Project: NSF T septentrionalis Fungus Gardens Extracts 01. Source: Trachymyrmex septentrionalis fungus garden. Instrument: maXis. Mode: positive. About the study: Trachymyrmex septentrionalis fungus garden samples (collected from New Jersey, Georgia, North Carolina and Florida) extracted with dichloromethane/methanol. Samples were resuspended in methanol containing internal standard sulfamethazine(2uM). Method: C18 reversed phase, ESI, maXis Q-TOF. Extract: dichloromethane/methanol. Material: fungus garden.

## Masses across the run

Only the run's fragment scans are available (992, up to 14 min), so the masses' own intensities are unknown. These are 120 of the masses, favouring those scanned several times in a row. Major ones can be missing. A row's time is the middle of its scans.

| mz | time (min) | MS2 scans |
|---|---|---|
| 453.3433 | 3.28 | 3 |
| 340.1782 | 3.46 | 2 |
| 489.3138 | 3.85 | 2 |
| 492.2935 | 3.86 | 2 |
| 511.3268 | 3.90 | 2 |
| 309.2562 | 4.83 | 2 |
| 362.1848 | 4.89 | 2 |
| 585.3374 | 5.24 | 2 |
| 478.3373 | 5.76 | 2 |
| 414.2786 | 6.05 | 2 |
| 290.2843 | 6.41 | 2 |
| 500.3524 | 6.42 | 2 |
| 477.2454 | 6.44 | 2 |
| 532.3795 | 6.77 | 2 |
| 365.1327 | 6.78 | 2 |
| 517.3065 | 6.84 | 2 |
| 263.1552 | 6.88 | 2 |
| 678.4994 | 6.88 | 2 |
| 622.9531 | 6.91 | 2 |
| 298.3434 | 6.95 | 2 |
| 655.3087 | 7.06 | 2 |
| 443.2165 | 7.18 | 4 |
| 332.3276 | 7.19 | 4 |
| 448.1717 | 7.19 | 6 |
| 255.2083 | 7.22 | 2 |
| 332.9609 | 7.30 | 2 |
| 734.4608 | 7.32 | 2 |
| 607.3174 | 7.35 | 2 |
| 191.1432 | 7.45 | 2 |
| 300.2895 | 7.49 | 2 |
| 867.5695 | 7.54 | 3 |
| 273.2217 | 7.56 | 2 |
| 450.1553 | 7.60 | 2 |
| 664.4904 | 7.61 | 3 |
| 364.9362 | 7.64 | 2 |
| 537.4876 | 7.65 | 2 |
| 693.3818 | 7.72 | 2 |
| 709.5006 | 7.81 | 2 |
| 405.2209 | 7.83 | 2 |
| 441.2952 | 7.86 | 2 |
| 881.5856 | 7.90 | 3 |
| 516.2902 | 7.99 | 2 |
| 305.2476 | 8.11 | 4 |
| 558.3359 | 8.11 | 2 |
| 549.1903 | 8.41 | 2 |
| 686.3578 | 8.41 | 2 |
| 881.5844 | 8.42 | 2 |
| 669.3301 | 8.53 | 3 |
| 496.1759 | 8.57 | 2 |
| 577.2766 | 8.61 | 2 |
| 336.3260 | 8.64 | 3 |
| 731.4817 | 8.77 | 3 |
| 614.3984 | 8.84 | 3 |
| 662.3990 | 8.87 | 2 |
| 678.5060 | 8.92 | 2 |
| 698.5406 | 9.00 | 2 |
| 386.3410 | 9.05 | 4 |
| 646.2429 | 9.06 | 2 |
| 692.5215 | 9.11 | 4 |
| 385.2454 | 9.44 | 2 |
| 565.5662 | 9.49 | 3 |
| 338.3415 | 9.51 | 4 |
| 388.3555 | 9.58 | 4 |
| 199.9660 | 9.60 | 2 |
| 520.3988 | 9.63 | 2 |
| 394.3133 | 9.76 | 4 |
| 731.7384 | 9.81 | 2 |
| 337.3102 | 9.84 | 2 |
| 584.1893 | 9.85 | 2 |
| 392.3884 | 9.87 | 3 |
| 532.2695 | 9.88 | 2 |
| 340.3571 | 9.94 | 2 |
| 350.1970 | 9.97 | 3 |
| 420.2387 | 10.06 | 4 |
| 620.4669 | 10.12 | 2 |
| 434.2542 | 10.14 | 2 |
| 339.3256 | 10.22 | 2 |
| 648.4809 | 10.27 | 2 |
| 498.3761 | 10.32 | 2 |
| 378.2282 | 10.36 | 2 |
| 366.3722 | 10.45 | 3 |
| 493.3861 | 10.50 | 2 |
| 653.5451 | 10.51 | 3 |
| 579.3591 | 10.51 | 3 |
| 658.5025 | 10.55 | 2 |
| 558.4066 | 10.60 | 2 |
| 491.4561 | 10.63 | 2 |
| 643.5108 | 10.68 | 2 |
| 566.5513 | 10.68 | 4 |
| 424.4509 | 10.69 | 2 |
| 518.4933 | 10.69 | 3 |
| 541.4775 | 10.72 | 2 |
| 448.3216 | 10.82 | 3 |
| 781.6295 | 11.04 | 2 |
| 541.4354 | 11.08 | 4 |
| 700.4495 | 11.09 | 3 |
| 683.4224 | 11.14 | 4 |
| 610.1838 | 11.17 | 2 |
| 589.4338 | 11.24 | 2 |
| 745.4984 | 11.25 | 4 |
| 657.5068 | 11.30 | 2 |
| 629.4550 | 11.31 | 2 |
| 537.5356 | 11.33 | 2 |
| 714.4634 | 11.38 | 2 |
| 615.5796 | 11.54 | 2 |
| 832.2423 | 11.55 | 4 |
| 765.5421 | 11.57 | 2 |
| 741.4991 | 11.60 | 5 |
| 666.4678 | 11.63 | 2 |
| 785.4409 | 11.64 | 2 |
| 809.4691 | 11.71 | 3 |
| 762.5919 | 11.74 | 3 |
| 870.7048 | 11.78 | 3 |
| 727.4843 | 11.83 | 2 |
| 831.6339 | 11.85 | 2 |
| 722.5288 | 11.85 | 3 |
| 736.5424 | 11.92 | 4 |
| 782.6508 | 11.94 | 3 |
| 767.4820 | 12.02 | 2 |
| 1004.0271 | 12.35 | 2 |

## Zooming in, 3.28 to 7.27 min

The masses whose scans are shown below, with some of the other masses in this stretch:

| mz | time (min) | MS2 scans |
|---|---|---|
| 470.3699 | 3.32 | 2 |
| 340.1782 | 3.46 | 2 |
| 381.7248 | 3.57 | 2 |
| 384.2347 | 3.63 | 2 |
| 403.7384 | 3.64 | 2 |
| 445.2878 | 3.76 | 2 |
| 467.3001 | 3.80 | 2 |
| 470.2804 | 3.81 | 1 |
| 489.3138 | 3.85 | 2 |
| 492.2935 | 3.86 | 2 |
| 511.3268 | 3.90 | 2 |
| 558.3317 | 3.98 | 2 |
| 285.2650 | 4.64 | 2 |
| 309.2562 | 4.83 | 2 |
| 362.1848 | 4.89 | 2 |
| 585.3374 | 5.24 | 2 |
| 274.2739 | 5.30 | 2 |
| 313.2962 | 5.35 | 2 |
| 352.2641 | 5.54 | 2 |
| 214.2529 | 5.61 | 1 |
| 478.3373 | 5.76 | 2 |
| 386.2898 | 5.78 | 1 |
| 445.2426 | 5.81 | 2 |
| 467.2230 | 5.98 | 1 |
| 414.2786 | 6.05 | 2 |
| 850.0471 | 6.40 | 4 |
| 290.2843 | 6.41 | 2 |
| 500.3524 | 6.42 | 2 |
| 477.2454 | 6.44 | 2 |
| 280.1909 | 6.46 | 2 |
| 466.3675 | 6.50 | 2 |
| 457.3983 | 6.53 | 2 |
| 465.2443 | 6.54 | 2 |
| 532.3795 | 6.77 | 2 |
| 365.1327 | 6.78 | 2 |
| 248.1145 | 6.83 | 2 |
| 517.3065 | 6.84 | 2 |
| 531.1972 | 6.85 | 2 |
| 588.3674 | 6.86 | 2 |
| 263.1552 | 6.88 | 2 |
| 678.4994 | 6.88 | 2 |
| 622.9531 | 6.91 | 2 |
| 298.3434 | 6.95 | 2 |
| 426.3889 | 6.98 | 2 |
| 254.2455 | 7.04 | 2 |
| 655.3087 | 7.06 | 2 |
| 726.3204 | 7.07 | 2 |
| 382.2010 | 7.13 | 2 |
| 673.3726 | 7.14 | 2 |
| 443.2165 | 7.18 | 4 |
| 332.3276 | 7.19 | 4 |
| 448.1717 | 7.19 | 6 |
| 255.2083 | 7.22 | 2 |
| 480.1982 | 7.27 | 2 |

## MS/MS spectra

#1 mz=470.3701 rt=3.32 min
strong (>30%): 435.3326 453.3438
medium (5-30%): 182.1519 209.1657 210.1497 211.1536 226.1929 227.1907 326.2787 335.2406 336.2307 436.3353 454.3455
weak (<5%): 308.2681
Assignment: C24H48N5O4+; most likely C24H44N4O4 as [M+NH4]+. No structure assigned. Class: Lactams.
Chance of each structure for C24H44N4O4 [M+NH4]+: O=C1CCCCC(=O)NCCCCCCNC(=O)CCCCC(=O)NCCCCCCN1, p=0.45; O=C1CCCCCNC(=O)CCCCCNC(=O)CCCCCNC(=O)CCCCCN1, p=0.05; not listed, p=0.50
Annotated peaks: 453.3438 C24H45N4O4+ loss of NH3; 435.3326 C24H43N4O3+ loss of H2O + NH3; 336.2307 C20H32O4+•; 326.2787 C18H36N3O2+; 308.2681 C18H34N3O+; 210.1497 C12H20NO2+

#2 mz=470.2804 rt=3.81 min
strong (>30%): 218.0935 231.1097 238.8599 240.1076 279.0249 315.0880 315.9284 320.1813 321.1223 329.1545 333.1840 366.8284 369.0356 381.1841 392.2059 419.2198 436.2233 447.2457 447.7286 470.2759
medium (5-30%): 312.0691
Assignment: Tentative composition C30H36N3O2+. A better scan would help confirm this.

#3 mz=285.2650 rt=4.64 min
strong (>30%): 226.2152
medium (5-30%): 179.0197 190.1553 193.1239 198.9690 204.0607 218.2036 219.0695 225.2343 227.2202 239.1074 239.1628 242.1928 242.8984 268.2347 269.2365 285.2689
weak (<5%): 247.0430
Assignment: Tentative composition C15H33N4O+. A better scan would help confirm this.

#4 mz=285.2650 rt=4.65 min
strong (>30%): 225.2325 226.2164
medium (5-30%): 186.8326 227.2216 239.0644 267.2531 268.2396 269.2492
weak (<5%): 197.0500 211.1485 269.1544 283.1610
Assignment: C15H33N4O+; most likely C15H32N4O as [M+H]+. No structure assigned.
Annotated peaks: 267.2531 C15H31N4+ loss of H2O; 226.2164 C14H28NO+ loss of CH5N3; 225.2325 C14H29N2+ loss of CH4N2O

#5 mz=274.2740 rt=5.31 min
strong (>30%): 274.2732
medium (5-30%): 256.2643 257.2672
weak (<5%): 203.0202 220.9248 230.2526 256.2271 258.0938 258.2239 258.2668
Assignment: C16H36NO2+; most likely C16H35NO2 as [M+H]+. No structure assigned. A better scan would help confirm this.
Chance of each structure for C16H35NO2 [M+H]+: Lauryldiethanolamine, CCCCCCCCCCCCN(CCO)CCO, p=0.16; not listed, p=0.84
Annotated peaks: 274.2732 C16H36NO2+ (precursor); 256.2643 C16H34NO+ loss of H2O

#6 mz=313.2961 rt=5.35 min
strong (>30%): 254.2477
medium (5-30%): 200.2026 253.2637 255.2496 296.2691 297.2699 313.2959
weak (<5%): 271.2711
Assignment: Losses from the precursor: NH3 to 296.2691. Candidate ion formulas, none certain: C17H37N4O+, score 0.81. Top candidate: [M+H]+ of C17H36N4O. If C17H37N4O+: assigned product ions: 296.2691 C17H34N3O+, 254.2477 C16H32NO+, 253.2637 C16H33N2+. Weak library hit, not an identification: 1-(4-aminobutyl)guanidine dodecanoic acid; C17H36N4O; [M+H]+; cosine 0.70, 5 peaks.

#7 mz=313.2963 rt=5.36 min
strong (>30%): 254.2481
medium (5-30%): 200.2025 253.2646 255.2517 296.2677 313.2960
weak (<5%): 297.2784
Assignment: Candidate ion formulas, none certain: C17H37N4O+, score 0.84. Top candidate: [M+H]+ of C17H36N4O. If C17H37N4O+: peaks explained: 254.2481 C16H32NO+, 253.2646 C16H33N2+. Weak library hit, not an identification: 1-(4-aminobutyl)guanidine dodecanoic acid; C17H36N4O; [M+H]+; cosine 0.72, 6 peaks.

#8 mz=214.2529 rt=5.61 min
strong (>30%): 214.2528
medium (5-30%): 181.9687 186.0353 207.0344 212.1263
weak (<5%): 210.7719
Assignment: Tentative composition C14H32N+.

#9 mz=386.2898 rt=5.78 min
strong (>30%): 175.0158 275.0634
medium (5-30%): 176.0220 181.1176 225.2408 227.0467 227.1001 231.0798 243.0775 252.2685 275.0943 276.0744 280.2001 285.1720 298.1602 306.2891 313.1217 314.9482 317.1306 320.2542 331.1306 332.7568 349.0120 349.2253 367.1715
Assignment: Tentative composition C21H40NO5+. This ion alone may not settle the call. Much of the strong signal is not assigned to this ion.

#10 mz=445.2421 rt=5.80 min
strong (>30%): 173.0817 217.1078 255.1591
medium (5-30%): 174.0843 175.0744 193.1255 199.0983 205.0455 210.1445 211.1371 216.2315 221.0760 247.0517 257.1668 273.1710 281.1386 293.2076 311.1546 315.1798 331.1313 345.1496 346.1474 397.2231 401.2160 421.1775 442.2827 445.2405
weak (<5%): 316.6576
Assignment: Tentative composition C22H37O9+. This ion alone may not settle the call.
Annotated peaks: 445.2405 C22H37O9+ (precursor); 401.2160 C20H33O8+ loss of C2H4O; 397.2231 C21H33O7+ loss of CH4O2; 315.1798 C16H27O6+; 281.1386 C15H21O5+; 255.1591 C14H23O4+; 217.1078 C10H17O5+; 175.0744 C11H11O2+

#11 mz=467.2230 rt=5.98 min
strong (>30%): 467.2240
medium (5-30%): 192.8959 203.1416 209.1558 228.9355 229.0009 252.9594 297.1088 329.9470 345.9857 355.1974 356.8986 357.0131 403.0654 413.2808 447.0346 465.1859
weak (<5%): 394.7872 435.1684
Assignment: Tentative composition C22H36NaO9+. This ion alone may not settle the call.

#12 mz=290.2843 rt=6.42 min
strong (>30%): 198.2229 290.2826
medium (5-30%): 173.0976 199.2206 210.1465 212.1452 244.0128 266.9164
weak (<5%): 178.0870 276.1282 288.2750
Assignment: Tentative composition C20H36N+.

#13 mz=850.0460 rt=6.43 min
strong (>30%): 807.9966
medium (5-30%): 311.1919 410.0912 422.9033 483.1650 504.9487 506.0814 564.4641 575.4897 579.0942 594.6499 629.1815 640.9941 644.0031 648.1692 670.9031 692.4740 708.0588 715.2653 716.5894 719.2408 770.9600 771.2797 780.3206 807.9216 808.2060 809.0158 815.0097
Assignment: Losses from the precursor: H2O + NH3 to 815.0097, C3H6 to 807.9966.

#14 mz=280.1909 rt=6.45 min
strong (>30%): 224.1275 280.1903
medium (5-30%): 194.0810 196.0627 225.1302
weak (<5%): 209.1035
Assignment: C16H26NO3+; most likely C16H25NO3 as [M+H]+. No structure assigned. A better scan would help confirm this.
Annotated peaks: 280.1903 C16H26NO3+ (precursor); 224.1275 C12H18NO3+ loss of C4H8; 194.0810 C10H12NO3+ loss of C6H14

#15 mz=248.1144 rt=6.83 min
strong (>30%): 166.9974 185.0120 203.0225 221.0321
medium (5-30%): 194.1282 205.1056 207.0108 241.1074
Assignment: Reads as metal adduct ion.

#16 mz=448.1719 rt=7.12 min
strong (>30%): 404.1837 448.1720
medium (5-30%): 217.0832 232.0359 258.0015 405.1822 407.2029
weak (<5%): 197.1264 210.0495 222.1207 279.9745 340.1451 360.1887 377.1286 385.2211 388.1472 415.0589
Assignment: Tentative composition C24H27NNaO6+.
Annotated peaks: 448.1720 C24H27NNaO6+ (precursor); 404.1837 C23H27NNaO4+ loss of CO2; 232.0359 C13H7NNaO2+; 217.0832 C11H14NaO3+

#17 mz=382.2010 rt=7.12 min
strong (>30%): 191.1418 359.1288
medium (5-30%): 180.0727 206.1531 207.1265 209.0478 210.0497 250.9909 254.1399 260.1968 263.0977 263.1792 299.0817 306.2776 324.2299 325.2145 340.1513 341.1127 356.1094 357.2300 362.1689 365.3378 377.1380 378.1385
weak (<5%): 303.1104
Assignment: Tentative composition C23H28NO4+. Much of the strong signal is not assigned to this ion.

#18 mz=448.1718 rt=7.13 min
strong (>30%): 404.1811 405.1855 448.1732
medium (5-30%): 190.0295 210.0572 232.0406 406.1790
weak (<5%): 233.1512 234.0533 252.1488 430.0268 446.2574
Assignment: Tentative composition C24H27NNaO6+. A better scan would help confirm this.
Annotated peaks: 448.1732 C24H27NNaO6+ (precursor); 404.1811 C23H27NNaO4+ loss of CO2; 234.0533 C13H9NNaO2+

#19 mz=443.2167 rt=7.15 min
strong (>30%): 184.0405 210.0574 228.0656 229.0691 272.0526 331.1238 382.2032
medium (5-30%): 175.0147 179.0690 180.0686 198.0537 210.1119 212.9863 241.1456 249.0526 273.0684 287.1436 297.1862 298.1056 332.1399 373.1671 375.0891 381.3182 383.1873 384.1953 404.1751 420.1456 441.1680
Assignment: Tentative composition C24H31N2O6+. This ion alone may not settle the call.

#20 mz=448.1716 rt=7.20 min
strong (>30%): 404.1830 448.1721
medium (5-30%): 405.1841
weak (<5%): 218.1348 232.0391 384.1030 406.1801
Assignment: Tentative composition C24H27NNaO6+. A better scan would help confirm this.
Annotated peaks: 448.1721 C24H27NNaO6+ (precursor); 404.1830 C23H27NNaO4+ loss of CO2

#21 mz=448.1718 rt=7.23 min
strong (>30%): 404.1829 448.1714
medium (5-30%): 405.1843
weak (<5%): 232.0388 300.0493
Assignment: Tentative composition C24H27NNaO6+. A better scan would help confirm this.
Annotated peaks: 448.1714 C24H27NNaO6+ (precursor); 404.1829 C23H27NNaO4+ loss of CO2; 300.0493 C15H10NO6+

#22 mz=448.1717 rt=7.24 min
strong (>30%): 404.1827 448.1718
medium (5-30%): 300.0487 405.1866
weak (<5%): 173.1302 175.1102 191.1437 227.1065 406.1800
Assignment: Tentative composition C24H27NNaO6+. A better scan would help confirm this.
Annotated peaks: 448.1718 C24H27NNaO6+ (precursor); 404.1827 C23H27NNaO4+ loss of CO2; 227.1065 C15H15O2+; 191.1437 C13H19O+

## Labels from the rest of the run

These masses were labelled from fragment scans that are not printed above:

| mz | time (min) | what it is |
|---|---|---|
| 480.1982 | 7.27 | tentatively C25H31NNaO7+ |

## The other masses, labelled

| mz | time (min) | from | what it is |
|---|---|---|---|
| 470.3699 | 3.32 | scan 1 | probably C24H44N4O4 [M+NH4]+ |
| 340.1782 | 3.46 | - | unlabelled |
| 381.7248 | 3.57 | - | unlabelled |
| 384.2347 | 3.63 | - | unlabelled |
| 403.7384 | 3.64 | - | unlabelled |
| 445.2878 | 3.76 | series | probably an ethoxylated polymer, in a series with steps of C2H4O |
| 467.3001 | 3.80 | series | probably an ethoxylated polymer, in a series with steps of C2H4O |
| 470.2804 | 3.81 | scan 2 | tentatively C30H36N3O2+ |
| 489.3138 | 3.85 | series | probably an ethoxylated polymer, in a series with steps of C2H4O |
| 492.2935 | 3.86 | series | probably an ethoxylated polymer, in a series with steps of C2H4O |
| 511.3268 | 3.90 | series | probably an ethoxylated polymer, in a series with steps of C2H4O |
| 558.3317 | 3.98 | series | probably an ethoxylated polymer, in a series with steps of C2H4O |
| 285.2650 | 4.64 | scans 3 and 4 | probably C15H32N4O [M+H]+ |
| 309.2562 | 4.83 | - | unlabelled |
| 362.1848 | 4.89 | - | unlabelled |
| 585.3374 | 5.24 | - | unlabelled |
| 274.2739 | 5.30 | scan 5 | probably C16H35NO2 [M+H]+ |
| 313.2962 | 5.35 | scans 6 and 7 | unlabelled |
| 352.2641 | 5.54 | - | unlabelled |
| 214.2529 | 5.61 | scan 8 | tentatively C14H32N+ |
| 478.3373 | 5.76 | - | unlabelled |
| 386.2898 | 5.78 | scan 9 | tentatively C21H40NO5+ (the spectrum may be mixed) |
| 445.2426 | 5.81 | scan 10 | tentatively C22H37O9+ |
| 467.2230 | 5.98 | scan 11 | tentatively C22H36NaO9+ |
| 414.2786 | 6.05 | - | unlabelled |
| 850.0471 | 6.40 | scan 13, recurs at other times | unlabelled (perhaps background, or a peak's tail) |
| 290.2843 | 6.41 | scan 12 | tentatively C20H36N+ |
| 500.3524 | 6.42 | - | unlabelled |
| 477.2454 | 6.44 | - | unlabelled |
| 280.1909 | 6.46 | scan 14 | probably C16H25NO3 [M+H]+ |
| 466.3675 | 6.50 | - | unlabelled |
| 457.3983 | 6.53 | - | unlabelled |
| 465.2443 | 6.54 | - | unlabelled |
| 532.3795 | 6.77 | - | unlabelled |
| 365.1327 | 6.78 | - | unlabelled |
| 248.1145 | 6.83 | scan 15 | probably a metal adduct ion |
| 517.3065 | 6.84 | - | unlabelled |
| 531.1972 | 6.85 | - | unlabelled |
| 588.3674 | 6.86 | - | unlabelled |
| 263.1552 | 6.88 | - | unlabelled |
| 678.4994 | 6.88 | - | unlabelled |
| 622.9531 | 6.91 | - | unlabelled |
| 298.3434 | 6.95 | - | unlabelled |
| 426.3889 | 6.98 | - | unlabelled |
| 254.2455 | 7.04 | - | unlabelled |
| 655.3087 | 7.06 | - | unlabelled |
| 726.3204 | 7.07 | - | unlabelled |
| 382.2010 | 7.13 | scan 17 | tentatively C23H28NO4+ (the spectrum may be mixed) |
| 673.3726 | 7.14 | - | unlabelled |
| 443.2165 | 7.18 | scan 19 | tentatively C24H31N2O6+ |
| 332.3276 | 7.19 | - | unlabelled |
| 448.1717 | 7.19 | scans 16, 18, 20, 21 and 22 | tentatively C24H27NNaO6+ |
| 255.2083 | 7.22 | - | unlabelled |